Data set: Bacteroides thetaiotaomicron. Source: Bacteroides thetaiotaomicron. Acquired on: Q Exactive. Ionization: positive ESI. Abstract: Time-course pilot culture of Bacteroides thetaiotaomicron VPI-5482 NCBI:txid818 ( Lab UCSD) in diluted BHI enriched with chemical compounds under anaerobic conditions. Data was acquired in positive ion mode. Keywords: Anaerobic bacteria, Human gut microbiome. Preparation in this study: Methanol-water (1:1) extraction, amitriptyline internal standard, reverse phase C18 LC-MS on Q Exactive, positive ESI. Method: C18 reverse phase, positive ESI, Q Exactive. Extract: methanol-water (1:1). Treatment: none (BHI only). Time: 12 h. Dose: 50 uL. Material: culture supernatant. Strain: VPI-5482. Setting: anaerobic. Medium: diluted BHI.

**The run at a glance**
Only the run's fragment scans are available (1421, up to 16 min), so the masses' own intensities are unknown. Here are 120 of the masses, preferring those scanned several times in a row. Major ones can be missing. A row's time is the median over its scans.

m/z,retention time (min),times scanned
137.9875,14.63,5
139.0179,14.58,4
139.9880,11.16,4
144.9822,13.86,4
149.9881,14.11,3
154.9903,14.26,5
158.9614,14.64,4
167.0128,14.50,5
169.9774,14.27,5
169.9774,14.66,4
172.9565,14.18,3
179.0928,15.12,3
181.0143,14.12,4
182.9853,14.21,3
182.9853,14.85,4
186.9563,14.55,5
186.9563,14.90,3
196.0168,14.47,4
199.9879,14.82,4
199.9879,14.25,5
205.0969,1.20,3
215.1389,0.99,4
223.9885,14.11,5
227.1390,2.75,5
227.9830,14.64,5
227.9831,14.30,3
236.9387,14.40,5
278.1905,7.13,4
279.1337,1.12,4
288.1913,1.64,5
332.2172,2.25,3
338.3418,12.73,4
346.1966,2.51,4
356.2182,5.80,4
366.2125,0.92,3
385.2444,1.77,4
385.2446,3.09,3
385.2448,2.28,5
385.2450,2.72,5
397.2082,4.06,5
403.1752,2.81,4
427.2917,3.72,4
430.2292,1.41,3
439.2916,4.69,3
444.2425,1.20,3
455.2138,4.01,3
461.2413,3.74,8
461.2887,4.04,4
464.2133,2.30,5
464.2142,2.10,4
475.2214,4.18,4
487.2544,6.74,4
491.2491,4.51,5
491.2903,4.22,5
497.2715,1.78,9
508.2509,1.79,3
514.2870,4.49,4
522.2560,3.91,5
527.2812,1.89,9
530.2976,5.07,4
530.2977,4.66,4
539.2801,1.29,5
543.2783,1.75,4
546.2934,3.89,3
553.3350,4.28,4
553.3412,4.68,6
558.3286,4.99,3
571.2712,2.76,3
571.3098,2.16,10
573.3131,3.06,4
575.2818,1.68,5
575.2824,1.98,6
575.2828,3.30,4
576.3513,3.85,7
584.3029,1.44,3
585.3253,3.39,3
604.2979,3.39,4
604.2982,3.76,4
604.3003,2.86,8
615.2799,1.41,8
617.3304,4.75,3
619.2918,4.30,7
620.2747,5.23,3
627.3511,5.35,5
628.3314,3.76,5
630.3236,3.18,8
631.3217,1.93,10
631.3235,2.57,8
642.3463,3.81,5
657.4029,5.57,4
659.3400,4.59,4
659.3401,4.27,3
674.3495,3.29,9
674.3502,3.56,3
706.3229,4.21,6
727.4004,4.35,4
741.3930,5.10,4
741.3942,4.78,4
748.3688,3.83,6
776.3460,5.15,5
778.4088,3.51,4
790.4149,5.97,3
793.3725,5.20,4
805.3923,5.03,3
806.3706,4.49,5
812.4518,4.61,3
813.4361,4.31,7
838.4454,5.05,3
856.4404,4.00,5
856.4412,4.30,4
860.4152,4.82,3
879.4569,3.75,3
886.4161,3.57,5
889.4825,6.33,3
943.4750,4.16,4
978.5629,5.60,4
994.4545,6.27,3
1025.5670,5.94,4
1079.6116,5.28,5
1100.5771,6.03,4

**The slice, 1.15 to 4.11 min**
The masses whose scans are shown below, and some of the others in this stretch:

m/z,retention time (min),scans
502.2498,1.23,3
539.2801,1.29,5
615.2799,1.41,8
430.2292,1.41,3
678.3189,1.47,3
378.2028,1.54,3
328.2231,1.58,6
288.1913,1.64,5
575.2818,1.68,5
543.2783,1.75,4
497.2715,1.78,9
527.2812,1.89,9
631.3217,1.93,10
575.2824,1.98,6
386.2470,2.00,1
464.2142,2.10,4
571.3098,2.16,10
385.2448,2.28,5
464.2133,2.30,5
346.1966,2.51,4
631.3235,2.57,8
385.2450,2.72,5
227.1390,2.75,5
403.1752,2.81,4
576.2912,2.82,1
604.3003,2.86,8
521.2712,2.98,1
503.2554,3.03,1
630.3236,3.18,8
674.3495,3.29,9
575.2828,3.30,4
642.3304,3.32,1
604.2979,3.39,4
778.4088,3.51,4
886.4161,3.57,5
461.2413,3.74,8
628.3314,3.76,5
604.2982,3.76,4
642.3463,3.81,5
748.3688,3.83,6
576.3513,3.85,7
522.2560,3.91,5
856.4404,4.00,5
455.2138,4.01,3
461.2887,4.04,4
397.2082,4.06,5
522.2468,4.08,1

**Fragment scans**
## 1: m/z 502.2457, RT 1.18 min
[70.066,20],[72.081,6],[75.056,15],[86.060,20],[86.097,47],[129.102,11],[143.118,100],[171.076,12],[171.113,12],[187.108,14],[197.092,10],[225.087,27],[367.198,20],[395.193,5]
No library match. Formula: undetermined. By mass alone: 171.076 C7H11N2O3+, 143.118 C7H15N2O+, 86.097 C5H12N+, 86.060 C4H8NO+, 75.056 C2H7N2O+, 72.081 C4H10N+, 70.066 C4H8N+.

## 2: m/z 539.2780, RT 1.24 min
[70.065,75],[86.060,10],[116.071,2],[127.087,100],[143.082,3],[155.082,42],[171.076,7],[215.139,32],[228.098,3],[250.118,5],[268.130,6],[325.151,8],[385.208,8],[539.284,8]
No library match. Formula candidates: C27H43N2O7S+ 0.23. By mass alone: 171.076 C7H11N2O3+, 155.082 C7H11N2O2+, 127.087 C6H11N2O+, 86.060 C4H8NO+, 70.065 C4H8N+.

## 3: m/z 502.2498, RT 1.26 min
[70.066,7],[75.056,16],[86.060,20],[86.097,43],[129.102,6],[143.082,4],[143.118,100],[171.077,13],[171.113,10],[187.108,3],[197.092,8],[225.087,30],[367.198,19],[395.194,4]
Ion formula probably C21H36N5O9+.
Peak formulas, by exact mass: 70.066: C4H8N+; 75.056: C2H7N2O+; 86.060: C4H8NO+; 86.097: C5H12N+; 129.102: C6H13N2O+; 143.082: C6H11N2O2+; 143.118: C7H15N2O+; 171.077: C7H11N2O3+; 171.113: C8H15N2O2+; 197.092: C9H13N2O3+; 225.087: C10H13N2O4+; 395.194: C18H27N4O6+

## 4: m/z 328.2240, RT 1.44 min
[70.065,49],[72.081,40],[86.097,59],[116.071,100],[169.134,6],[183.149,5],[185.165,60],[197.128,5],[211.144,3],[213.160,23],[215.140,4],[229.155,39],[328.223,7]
Likely formula C16H29N3O4 ([M+H]+, ion C16H30N3O4+).
Ranked candidates for C16H29N3O4 [M+H]+: Ile-Val-Pro, CCC(C)C(N)C(=O)NC(C(=O)N1CCCC1C(=O)O)C(C)C, p=0.14; Leu-Val-Pro, CC(C)CC(N)C(=O)NC(C(=O)N1CCCC1C(=O)O)C(C)C, p=0.06; Val-Ile-Pro, CCC(C)C(NC(=O)C(N)C(C)C)C(=O)N1CCCC1C(=O)O, p=0.06; none of these, p=0.74
Peak formulas, by exact mass: 70.065: C4H8N+; 72.081: C4H10N+; 86.097: C5H12N+; 116.071: C5H10NO2+; 169.134: C9H17N2O+; 183.149: C10H19N2O+; 185.165: C10H21N2O+; 197.128: C10H17N2O2+; 213.160: C11H21N2O2+; 229.155: C11H21N2O3+ (C5H9NO lost); 328.223: C16H30N3O4+ precursor

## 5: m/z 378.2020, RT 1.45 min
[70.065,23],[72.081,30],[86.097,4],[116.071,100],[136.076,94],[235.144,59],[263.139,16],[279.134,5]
Likely formula C19H27N3O5 ([M+H]+, ion C19H28N3O5+).
Ranked candidates for C19H27N3O5 [M+H]+: Val-Tyr-Pro, CC(C)C(N)C(=O)NC(Cc1ccc(O)cc1)C(=O)N1CCCC1C(=O)O, p=0.27; Tyr-Val-Pro, CC(C)C(NC(=O)C(N)Cc1ccc(O)cc1)C(=O)N1CCCC1C(=O)O, p=0.20; none of these, p=0.53
Peak formulas, by exact mass: 70.065: C4H8N+; 72.081: C4H10N+; 86.097: C5H12N+; 116.071: C5H10NO2+; 136.076: C8H10NO+; 235.144: C13H19N2O2+; 263.139: C14H19N2O3+; 279.134: C14H19N2O4+ (C5H9NO lost)

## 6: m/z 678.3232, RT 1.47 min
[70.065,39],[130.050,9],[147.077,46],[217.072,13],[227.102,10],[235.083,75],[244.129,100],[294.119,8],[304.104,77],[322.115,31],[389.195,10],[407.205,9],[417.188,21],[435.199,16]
Ion formula probably C29H44N9O10+.
Peak formulas, by exact mass: 70.065: C4H8N+; 130.050: C5H8NO3+; 147.077: C5H11N2O3+; 217.072: C10H9N4O2+; 227.102: C10H15N2O4+

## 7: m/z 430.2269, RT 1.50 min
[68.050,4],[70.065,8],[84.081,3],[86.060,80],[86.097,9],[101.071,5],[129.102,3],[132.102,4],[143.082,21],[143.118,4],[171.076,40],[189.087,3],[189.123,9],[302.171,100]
Likely formula C18H31N5O7 ([M+H]+, ion C18H32N5O7+). This scan alone may not settle the call.
Ranked candidates for C18H31N5O7 [M+H]+: CC(C)CC(NC(=O)CN)C(=O)N1CC(O)CC1C(=O)NCC(=O)NC(C)C(=O)O (in silico), p=0.08; CCC(C)C(NC(=O)CN)C(=O)N1CC(O)CC1C(=O)NCC(=O)NC(C)C(=O)O (in silico), p=0.03; none of these, p=0.89
Peak formulas, by exact mass: 68.050: C4H6N+; 70.065: C4H8N+; 86.060: C4H8NO+; 86.097: C5H12N+; 101.071: C4H9N2O+; 143.082: C6H11N2O2+; 171.076: C7H11N2O3+; 189.123: C8H17N2O3+; 302.171: C13H24N3O5+

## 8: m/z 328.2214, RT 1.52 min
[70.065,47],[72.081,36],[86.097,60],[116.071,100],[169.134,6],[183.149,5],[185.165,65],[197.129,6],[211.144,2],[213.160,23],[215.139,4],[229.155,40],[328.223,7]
Likely formula C16H29N3O4 ([M+H]+, ion C16H30N3O4+). Likely class: Carboxylic acids and derivatives.
Ranked candidates for C16H29N3O4 [M+H]+: Ile-Val-Pro, CCC(C)C(N)C(=O)NC(C(=O)N1CCCC1C(=O)O)C(C)C, p=0.10; Val-Ile-Pro, CCC(C)C(NC(=O)C(N)C(C)C)C(=O)N1CCCC1C(=O)O, p=0.08; Leu-Val-Pro, CC(C)CC(N)C(=O)NC(C(=O)N1CCCC1C(=O)O)C(C)C, p=0.06; Val-Leu-Pro, CC(C)CC(NC(=O)C(N)C(C)C)C(=O)N1CCCC1C(=O)O, p=0.04; none of these, p=0.72
Peak formulas, by exact mass: 70.065: C4H8N+; 72.081: C4H10N+; 86.097: C5H12N+; 116.071: C5H10NO2+; 169.134: C9H17N2O+; 183.149: C10H19N2O+; 185.165: C10H21N2O+; 197.129: C10H17N2O2+; 213.160: C11H21N2O2+; 229.155: C11H21N2O3+ (C5H9NO lost); 328.223: C16H30N3O4+ precursor

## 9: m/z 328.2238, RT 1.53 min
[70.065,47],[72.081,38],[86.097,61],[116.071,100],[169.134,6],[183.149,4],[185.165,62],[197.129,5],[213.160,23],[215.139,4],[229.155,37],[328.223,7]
Likely formula C16H29N3O4 ([M+H]+, ion C16H30N3O4+).
Ranked candidates for C16H29N3O4 [M+H]+: Ile-Val-Pro, CCC(C)C(N)C(=O)NC(C(=O)N1CCCC1C(=O)O)C(C)C, p=0.14; Leu-Val-Pro, CC(C)CC(N)C(=O)NC(C(=O)N1CCCC1C(=O)O)C(C)C, p=0.06; Val-Ile-Pro, CCC(C)C(NC(=O)C(N)C(C)C)C(=O)N1CCCC1C(=O)O, p=0.06; none of these, p=0.74
Peak formulas, by exact mass: 70.065: C4H8N+; 72.081: C4H10N+; 86.097: C5H12N+; 116.071: C5H10NO2+; 169.134: C9H17N2O+; 183.149: C10H19N2O+; 185.165: C10H21N2O+; 197.129: C10H17N2O2+; 213.160: C11H21N2O2+; 229.155: C11H21N2O3+ (C5H9NO lost); 328.223: C16H30N3O4+ precursor

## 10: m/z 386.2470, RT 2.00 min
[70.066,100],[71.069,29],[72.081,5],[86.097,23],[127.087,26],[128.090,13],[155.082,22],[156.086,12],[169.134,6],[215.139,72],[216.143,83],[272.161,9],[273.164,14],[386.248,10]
Likely formula C18H32N4O5 ([M+H]+, ion C18H33N4O5+). What was isolated is the M+1 isotope of that ion.

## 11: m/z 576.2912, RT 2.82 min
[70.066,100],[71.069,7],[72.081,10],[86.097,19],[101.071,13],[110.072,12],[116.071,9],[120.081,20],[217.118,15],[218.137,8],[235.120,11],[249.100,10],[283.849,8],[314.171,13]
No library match. Formula: undetermined. By mass alone: 120.081 C8H10N+, 116.071 C5H10NO2+, 101.071 C4H9N2O+, 86.097 C5H12N+, 72.081 C4H10N+, 70.066 C4H8N+.

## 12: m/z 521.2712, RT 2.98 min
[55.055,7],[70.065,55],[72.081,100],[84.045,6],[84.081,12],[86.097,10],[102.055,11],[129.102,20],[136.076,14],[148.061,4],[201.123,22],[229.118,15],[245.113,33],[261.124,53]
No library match. Formula candidates: C23H41N2O11+ 0.42. By mass alone: 102.055 C4H8NO2+, 86.097 C5H12N+, 84.081 C5H10N+, 84.045 C4H6NO+, 72.081 C4H10N+, 70.065 C4H8N+, 55.055 C4H7+.

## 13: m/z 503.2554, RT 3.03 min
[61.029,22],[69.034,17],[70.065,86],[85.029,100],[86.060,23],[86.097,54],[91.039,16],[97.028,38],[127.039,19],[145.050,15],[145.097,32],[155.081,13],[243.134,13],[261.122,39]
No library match. Formula candidates: C30H35N2O5+ 0.11. By mass alone: 145.097 C6H13N2O2+, 91.039 C3H7O3+, 86.097 C5H12N+, 86.060 C4H8NO+, 85.029 C4H5O2+, 70.065 C4H8N+, 69.034 C4H5O+, 61.029 C2H5O2+.

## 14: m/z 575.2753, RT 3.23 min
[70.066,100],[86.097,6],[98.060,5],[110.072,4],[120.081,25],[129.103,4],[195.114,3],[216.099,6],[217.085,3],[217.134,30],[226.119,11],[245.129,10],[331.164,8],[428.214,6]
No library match. Formula candidates: C33H39N2O7+ 0.10. By mass alone: 120.081 C8H10N+, 98.060 C5H8NO+, 86.097 C5H12N+, 70.066 C4H8N+.

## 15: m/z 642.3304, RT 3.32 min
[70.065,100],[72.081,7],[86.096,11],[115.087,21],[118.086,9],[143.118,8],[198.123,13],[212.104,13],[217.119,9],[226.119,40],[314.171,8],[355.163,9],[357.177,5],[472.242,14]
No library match. Formula: undetermined. By mass alone: 143.118 C7H15N2O+, 118.086 C5H12NO2+, 115.087 C5H11N2O+, 86.096 C5H12N+, 72.081 C4H10N+, 70.065 C4H8N+.

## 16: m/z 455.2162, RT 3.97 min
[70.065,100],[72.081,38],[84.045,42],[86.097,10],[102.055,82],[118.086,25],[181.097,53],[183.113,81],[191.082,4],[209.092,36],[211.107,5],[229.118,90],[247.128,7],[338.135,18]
Likely formula C20H30N4O8 ([M+H]+, ion C20H31N4O8+).
Ranked candidates for C20H32N4O9 [M+H-H2O]+: CC(C)C(NC(=O)C(CCC(=O)O)NC(=O)C1CCCN1C(=O)C(N)CCC(=O)O)C(=O)O (in silico), p=0.10; none of these, p=0.90
Peak formulas, by exact mass: 70.065: C4H8N+; 72.081: C4H10N+; 84.045: C4H6NO+; 86.097: C5H12N+; 102.055: C4H8NO2+; 118.086: C5H12NO2+; 181.097: C9H13N2O2+; 183.113: C9H15N2O2+; 191.082: C10H11N2O2+; 209.092: C10H13N2O3+; 211.107: C10H15N2O3+; 229.118: C10H17N2O4+; 247.128: C10H19N2O5+; 338.135: C15H20N3O6+

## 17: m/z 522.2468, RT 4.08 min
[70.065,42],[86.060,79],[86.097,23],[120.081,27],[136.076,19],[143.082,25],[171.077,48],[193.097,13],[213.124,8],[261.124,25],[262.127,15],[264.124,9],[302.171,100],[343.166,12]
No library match. Formula: undetermined. By mass alone: 171.077 C7H11N2O3+, 143.082 C6H11N2O2+, 120.081 C8H10N+, 86.097 C5H12N+, 86.060 C4H8NO+, 70.065 C4H8N+.

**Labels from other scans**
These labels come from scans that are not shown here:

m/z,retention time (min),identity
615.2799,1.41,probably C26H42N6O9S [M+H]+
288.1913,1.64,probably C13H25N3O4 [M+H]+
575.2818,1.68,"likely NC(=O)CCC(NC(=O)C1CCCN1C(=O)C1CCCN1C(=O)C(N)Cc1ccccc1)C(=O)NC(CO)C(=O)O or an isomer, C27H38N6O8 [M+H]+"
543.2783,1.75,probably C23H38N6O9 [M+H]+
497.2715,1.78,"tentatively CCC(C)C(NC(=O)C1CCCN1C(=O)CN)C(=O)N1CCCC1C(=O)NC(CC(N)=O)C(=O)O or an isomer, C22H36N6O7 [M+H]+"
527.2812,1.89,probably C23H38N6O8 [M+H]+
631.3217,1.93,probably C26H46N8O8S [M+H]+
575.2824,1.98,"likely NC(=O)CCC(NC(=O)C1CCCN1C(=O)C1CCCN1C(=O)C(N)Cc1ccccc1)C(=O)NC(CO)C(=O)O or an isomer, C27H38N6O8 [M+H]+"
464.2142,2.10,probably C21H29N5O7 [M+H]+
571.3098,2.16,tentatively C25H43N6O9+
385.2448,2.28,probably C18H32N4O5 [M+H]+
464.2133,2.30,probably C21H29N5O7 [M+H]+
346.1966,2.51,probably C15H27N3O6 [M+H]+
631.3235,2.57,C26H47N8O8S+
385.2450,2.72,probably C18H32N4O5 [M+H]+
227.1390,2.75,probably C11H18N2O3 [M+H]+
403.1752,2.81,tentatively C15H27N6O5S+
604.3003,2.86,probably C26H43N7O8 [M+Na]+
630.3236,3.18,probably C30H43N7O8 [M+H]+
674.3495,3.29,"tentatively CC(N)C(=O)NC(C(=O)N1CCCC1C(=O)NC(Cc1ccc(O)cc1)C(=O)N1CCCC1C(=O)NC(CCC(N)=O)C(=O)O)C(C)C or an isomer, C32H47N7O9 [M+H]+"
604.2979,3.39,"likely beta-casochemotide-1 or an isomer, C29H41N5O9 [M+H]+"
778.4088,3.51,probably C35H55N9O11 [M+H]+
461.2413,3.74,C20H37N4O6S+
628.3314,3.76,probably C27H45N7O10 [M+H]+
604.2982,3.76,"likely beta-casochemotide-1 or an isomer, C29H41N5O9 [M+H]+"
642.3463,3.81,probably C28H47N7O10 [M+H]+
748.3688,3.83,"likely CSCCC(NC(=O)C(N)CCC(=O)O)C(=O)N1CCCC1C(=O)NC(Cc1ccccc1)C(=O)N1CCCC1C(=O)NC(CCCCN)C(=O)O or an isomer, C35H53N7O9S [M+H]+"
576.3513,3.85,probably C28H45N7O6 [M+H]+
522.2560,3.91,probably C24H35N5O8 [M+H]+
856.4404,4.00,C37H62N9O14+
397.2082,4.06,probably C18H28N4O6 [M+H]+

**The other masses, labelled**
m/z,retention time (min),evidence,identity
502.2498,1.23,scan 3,tentatively C21H36N5O9+
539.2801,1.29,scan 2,unlabelled
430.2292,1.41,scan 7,probably C18H31N5O7 [M+H]+
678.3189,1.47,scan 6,tentatively C29H44N9O10+
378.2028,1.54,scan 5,probably C19H27N3O5 [M+H]+
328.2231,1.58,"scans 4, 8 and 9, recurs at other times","probably C16H29N3O4 [M+H]+ (perhaps background, or a peak's tail)"
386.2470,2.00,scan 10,perhaps an isotope peak of C18H33N4O5+
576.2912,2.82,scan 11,unlabelled
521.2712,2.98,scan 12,unlabelled
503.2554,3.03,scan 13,unlabelled
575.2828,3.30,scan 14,unlabelled
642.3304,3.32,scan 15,unlabelled
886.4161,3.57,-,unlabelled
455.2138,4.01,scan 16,probably C20H30N4O8 [M+H]+
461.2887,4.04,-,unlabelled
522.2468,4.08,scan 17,unlabelled